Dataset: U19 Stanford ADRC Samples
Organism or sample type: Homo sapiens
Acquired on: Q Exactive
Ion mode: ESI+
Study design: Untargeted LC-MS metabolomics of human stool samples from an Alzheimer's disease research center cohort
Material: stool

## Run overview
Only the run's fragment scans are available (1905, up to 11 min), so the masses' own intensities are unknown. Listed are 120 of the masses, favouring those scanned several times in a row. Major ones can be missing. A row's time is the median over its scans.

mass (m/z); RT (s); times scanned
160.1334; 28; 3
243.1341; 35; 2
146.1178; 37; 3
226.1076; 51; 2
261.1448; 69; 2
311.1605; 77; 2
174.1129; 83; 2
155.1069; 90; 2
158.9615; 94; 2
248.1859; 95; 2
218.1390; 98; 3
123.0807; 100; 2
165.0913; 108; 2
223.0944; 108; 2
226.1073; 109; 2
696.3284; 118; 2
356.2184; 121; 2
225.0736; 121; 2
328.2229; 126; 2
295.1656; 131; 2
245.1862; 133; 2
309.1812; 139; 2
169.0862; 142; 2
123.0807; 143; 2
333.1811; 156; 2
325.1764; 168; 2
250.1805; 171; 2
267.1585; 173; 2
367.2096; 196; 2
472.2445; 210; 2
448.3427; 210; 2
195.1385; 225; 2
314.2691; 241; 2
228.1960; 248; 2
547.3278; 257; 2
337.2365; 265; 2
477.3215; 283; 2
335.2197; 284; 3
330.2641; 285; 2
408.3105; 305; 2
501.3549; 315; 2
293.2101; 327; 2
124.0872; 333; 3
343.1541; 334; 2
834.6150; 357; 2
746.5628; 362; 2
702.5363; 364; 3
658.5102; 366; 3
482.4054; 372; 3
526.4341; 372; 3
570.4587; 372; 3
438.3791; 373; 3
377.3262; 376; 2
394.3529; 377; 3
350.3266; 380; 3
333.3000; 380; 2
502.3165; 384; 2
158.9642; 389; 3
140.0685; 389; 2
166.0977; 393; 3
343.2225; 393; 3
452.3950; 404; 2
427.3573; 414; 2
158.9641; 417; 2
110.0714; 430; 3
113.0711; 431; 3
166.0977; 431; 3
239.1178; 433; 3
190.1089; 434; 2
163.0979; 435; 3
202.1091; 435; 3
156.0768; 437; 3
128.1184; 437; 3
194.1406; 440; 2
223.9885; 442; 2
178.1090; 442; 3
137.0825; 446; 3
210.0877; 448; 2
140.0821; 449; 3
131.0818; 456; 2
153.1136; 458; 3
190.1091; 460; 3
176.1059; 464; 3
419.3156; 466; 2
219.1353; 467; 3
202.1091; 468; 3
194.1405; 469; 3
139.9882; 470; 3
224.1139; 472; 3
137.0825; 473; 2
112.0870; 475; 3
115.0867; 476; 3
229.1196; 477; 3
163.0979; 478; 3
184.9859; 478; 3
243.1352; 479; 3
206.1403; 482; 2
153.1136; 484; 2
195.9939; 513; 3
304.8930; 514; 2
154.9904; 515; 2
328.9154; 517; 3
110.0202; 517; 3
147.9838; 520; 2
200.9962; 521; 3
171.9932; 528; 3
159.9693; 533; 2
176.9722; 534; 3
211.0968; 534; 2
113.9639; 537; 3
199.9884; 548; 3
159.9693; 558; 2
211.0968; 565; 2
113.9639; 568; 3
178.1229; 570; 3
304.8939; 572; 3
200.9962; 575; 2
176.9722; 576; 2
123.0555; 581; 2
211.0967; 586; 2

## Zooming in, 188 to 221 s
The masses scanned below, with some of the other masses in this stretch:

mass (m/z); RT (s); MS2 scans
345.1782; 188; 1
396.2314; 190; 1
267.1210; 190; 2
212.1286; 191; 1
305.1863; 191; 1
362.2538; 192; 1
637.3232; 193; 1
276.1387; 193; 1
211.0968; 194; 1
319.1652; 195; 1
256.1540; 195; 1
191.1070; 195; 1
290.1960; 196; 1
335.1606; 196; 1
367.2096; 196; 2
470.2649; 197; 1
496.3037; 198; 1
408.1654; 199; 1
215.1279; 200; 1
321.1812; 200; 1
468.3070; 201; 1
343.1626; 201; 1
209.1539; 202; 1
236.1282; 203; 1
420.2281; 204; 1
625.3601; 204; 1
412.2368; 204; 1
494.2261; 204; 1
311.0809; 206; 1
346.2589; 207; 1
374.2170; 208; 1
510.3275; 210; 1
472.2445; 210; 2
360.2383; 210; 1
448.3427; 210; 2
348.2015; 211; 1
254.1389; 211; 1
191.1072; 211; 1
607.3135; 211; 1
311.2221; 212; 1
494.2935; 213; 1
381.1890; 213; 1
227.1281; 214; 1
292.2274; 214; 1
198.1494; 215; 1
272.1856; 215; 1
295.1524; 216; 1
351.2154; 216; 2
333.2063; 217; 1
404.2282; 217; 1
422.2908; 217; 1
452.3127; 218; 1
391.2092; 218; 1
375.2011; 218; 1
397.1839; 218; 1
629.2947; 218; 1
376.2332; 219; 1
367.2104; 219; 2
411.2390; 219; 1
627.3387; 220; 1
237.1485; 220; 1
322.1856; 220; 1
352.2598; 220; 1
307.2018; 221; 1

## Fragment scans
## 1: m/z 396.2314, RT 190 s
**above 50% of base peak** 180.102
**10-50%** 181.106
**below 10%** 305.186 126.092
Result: Tentative formulas, best first: C20H34N3O3S+ 0.78. Top candidate: [M+H]+ of C20H33N3O3S. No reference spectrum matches.

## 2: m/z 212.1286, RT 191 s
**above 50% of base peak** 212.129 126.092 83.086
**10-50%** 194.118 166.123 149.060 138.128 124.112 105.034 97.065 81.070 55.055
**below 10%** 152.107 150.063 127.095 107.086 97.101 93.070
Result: Ion formula C11H18NO3+; adduct and structure open.

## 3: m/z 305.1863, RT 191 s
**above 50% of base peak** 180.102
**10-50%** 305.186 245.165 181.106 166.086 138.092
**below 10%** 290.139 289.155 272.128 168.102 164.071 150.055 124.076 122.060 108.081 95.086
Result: Ion formula C17H25N2O3+; adduct and structure open.

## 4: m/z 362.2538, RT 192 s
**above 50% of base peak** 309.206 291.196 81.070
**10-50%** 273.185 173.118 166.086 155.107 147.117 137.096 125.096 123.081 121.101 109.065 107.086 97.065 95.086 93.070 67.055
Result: Ion formula C18H36NO6+; adduct and structure open.

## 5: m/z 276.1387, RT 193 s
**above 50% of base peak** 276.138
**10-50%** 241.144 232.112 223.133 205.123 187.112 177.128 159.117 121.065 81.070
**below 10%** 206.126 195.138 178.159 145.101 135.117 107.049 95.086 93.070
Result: By mass alone: 135.117 C10H15+, 95.086 C7H11+, 93.070 C7H9+, 81.070 C6H9+. Formula: undetermined. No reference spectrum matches.

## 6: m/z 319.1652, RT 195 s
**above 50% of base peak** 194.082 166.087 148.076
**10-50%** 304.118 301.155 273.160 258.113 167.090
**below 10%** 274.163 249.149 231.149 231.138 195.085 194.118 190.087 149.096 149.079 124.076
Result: Peaks explained: 301.155 C17H21N2O3+, 273.160 C16H21N2O2+, 258.113 C15H16NO3+, 194.082 C10H12NO3+, 166.087 C9H12NO2+, 148.076 C9H10NO+. Ion C17H23N2O4+, likely [M+H]+ of C17H22N2O4; structure open.

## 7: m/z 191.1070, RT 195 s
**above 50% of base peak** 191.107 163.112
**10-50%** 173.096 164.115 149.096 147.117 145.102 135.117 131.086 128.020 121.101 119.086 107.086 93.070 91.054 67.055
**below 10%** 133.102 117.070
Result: Fragments: 173.096 C12H13O+, 163.112 C11H15O+, 145.102 C11H13+, 131.086 C10H11+, 121.101 C9H13+, 93.070 C7H9+. Ion formula C12H15O2+; adduct and structure open.
Structure candidates, most likely first: CCC=Cc1oc(O)c2c1CCC=C2 as [M+H]+ 0.09 | O=C1CC2CCC(=O)C2CC=CCCO1 as [M+H-H2O]+ 0.05 | O=C(O)CCCCCCC1=CC=CC1=O as [M+H-H2O]+ (in silico) 0.04 | other 0.82

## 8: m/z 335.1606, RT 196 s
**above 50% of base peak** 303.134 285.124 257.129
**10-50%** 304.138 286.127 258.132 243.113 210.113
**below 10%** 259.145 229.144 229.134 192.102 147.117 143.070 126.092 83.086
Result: Ion C17H23N2O5+, likely [M+H]+ of C17H22N2O5; structure open.

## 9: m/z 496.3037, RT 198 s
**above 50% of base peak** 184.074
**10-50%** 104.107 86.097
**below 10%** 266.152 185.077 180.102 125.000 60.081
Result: Lipid PC 15:0 (C23H46NO8P, [M+H]+); chains and positions are not fixed.

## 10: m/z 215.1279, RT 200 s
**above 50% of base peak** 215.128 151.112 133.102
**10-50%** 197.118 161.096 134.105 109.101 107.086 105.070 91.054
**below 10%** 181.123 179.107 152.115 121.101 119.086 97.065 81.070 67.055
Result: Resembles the [M+H]+ spectrum of Dodecanedioic acid (O=C(O)CCCCCCCCCCC(=O)O, m/z 231.1591); the precursor differs by -CH4. So [M+H]+ of C11H18O4. Treat the relationship as a lead only.

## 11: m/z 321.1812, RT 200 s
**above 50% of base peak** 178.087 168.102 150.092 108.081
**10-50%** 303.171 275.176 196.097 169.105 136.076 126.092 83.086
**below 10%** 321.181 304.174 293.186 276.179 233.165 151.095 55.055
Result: Ion formula C17H25N2O4+; adduct and structure open.

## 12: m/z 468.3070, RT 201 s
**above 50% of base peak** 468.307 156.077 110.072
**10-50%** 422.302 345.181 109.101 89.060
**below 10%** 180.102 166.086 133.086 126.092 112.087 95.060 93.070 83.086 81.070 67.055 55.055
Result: Fragments: 422.302 C23H40N3O4+, 156.077 C6H10N3O2+, 110.072 C5H8N3+, 109.101 C8H13+. Ion C24H42N3O6+, likely [M+H]+ of C24H41N3O6; structure open.

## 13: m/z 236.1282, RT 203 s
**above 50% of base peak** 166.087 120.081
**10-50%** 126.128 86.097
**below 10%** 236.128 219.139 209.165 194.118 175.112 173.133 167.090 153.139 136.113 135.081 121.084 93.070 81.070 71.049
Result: [M+H]+ of C13H17NO3. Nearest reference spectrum Phe-C4:0, CCCC(=O)NC(Cc1ccccc1)C(=O)O; the fit is partial, so an isomer is as likely.

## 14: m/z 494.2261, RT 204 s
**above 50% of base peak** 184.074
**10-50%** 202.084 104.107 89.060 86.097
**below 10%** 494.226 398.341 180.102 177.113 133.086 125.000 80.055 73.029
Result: By mass alone: 133.086 C6H13O3+, 104.107 C5H14NO+, 89.060 C4H9O2+, 86.097 C5H12N+, 73.029 C3H5O2+. Often a marker: 104.107 (choline); isomers are possible. Formula: undetermined. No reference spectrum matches.

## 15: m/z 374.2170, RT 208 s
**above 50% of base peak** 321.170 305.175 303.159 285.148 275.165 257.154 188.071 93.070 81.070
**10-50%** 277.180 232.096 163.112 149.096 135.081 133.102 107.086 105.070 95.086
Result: Tentative composition C18H32NO7+. This ion alone may not settle the call.

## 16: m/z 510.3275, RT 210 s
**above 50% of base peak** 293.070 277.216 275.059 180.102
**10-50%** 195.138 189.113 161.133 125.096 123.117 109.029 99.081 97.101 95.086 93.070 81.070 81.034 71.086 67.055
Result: Tentative composition C24H48NO10+. This scan alone may not settle the call.

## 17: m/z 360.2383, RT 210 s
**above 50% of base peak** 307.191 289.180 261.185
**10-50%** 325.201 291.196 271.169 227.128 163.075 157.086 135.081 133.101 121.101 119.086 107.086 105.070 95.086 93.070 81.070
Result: Peaks explained: 307.191 C18H27O4+, 289.180 C18H25O3+. Ion C18H34NO6+, likely [M+NH4]+ of C18H30O6; structure open.

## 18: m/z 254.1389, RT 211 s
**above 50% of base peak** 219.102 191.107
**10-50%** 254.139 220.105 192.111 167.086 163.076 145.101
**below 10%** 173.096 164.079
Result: C13H16O4, seen as [M+NH4]+; assigned to Ibuprofen carboxy acid, CC(Cc1ccc(C(C)C(=O)O)cc1)C(=O)O. Class: Phenylpropanoic acids.
Structure candidates for C13H16O4 [M+NH4]+, most likely first: Ibuprofen carboxy acid, CC(Cc1ccc(C(C)C(=O)O)cc1)C(=O)O 0.91 | other 0.09

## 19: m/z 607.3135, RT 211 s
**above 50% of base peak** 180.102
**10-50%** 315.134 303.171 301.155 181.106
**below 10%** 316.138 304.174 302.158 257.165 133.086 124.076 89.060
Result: Ion formula C33H43N4O7+; adduct and structure open. Class: Tetrapyrroles and derivatives.

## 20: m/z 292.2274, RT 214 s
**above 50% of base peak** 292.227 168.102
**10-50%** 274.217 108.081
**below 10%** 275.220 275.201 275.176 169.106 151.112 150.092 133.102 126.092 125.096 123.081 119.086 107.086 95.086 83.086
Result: Peaks explained: 274.217 C18H28NO+, 168.102 C9H14NO2+. Ion formula C18H30NO2+; adduct and structure open.

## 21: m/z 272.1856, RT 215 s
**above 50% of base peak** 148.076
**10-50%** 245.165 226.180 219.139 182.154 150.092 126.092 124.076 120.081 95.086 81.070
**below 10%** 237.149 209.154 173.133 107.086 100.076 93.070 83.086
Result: Assigned ions: 182.154 C11H20NO+, 95.086 C7H11+, 81.070 C6H9+. Ion formula C14H26NO4+; adduct and structure open.

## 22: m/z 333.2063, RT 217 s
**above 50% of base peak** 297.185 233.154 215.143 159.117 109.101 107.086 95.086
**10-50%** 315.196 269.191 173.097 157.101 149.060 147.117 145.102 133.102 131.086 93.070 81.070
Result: Ion formula C20H29O4+; adduct and structure open.

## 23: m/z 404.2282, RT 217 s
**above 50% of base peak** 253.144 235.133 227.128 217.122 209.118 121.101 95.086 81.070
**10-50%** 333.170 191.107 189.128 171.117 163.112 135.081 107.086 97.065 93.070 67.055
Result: Ion formula C19H34NO8+; adduct and structure open.

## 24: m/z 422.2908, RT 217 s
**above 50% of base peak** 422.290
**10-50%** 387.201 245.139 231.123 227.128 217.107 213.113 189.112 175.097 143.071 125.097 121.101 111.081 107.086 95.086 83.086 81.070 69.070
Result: Fragment formulas: 231.123 C11H19O5+, 227.128 C12H19O4+. Ion formula C24H40NO5+; adduct and structure open.

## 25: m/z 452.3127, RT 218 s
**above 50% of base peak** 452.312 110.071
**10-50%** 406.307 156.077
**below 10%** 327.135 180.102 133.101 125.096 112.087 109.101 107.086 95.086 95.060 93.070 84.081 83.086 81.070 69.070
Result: Fragments: 406.307 C23H40N3O3+, 180.102 C10H14NO2+, 156.077 C6H10N3O2+, 110.071 C5H8N3+, 95.060 C5H7N2+, 84.081 C5H10N+. Ion C24H42N3O5+, likely [M+H]+ of C24H41N3O5; structure open.
Structure candidates for C24H41N3O5 [M+H]+, most likely first: O=C(CCCCCCCC1OC1CCCCCCCCO)NC(Cc1cnc[nH]1)C(=O)O (in silico) 0.08 | O=C(O)CCCCCCCCCCCCCCCCC(=O)NC(Cc1cnc[nH]1)C(=O)O (in silico) 0.08 | other 0.84

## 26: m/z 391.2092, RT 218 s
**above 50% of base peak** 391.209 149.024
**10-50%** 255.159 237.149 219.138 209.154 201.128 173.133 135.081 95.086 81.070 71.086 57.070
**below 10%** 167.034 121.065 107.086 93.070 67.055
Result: Ion C20H32NaO6+, likely [M+Na]+ of C20H32O6; structure open.

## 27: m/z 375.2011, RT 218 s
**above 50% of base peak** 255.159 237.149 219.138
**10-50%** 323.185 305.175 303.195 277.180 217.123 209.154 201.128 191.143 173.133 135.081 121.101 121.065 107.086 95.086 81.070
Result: Ion C18H31O8+, likely [M+H]+ of C18H30O8; structure open.

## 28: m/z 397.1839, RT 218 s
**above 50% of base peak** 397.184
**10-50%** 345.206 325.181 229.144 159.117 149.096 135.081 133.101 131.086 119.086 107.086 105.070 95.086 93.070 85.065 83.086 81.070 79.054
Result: Comes out with scan 27, and together they fit one molecule, C18H30O8, as [M+H]+ there and [M+Na]+ here. The ion is then C18H30NaO8+.

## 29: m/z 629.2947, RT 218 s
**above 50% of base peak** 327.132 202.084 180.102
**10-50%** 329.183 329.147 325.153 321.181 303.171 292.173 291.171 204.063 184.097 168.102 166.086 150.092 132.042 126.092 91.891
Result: Tentative composition C33H42N4NaO7+.

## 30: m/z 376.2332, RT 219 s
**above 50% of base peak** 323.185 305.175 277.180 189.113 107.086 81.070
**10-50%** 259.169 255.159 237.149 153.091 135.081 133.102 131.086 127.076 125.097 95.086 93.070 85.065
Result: Ion formula C18H34NO7+; adduct and structure open.

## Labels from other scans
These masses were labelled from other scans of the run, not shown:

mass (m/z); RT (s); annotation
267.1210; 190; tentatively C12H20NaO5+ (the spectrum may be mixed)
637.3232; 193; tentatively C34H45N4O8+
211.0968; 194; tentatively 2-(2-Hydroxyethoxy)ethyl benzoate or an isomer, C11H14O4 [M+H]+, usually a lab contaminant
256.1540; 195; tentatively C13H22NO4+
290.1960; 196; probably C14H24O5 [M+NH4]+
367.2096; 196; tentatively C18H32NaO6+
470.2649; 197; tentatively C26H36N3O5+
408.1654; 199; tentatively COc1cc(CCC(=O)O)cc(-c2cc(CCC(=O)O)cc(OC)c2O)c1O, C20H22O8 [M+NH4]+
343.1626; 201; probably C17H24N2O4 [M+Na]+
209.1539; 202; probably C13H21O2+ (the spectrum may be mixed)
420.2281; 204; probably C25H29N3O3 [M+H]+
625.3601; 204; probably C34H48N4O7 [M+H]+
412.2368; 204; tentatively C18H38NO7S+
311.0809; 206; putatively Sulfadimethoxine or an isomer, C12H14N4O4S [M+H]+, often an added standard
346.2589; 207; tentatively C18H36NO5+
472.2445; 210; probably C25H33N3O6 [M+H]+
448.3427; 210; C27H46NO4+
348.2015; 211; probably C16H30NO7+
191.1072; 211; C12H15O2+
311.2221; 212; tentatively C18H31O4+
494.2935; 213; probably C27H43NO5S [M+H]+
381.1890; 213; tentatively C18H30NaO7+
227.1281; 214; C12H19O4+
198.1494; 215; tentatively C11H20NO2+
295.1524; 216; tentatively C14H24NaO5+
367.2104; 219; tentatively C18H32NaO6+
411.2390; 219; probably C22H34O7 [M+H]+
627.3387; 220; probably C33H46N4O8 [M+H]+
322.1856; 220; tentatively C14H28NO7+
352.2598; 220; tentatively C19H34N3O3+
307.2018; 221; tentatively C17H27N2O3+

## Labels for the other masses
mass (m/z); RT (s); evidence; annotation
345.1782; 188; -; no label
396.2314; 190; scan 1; no label
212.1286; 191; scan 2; C11H18NO3+
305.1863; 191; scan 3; C17H25N2O3+
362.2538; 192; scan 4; C18H36NO6+
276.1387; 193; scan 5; no label
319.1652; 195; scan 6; probably C17H22N2O4 [M+H]+
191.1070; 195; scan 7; C12H15O2+
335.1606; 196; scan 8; probably C17H22N2O5 [M+H]+
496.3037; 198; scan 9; PC 15:0, C23H46NO8P [M+H]+
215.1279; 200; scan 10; probably C11H18O4 [M+H]+
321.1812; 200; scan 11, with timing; probably [M+H]+ of the molecule that gives 343.1626 (C17H24N2O4)
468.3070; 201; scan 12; probably C24H41N3O6 [M+H]+
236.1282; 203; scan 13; tentatively Phe-C4:0 or an isomer, C13H17NO3 [M+H]+
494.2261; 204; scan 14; no label
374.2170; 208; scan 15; tentatively C18H32NO7+
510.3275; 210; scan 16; tentatively C24H48NO10+
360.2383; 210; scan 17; probably C18H30O6 [M+NH4]+
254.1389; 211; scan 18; Ibuprofen carboxy acid, C13H16O4 [M+NH4]+
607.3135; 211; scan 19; C33H43N4O7+
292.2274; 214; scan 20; C18H30NO2+
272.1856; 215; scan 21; C14H26NO4+
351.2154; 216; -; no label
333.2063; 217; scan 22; C20H29O4+
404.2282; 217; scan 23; C19H34NO8+
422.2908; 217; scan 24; C24H40NO5+
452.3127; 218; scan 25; probably C24H41N3O5 [M+H]+
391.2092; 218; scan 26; probably C20H32O6 [M+Na]+
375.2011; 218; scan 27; probably C18H30O8 [M+H]+
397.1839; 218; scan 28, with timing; probably [M+Na]+ of the molecule that gives 375.2011 (C18H30O8)
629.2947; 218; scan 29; tentatively C33H42N4NaO7+
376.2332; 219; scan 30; C18H34NO7+
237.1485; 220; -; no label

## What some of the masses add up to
- At 201 s, 2 masses probably come from one molecule, C17H24N2O4: 343.1626 [M+Na]+ and 321.1812 [M+H]+.
- At 218 s, 2 masses probably come from one molecule, C18H30O8: 375.2011 [M+H]+ and 397.1839 [M+Na]+.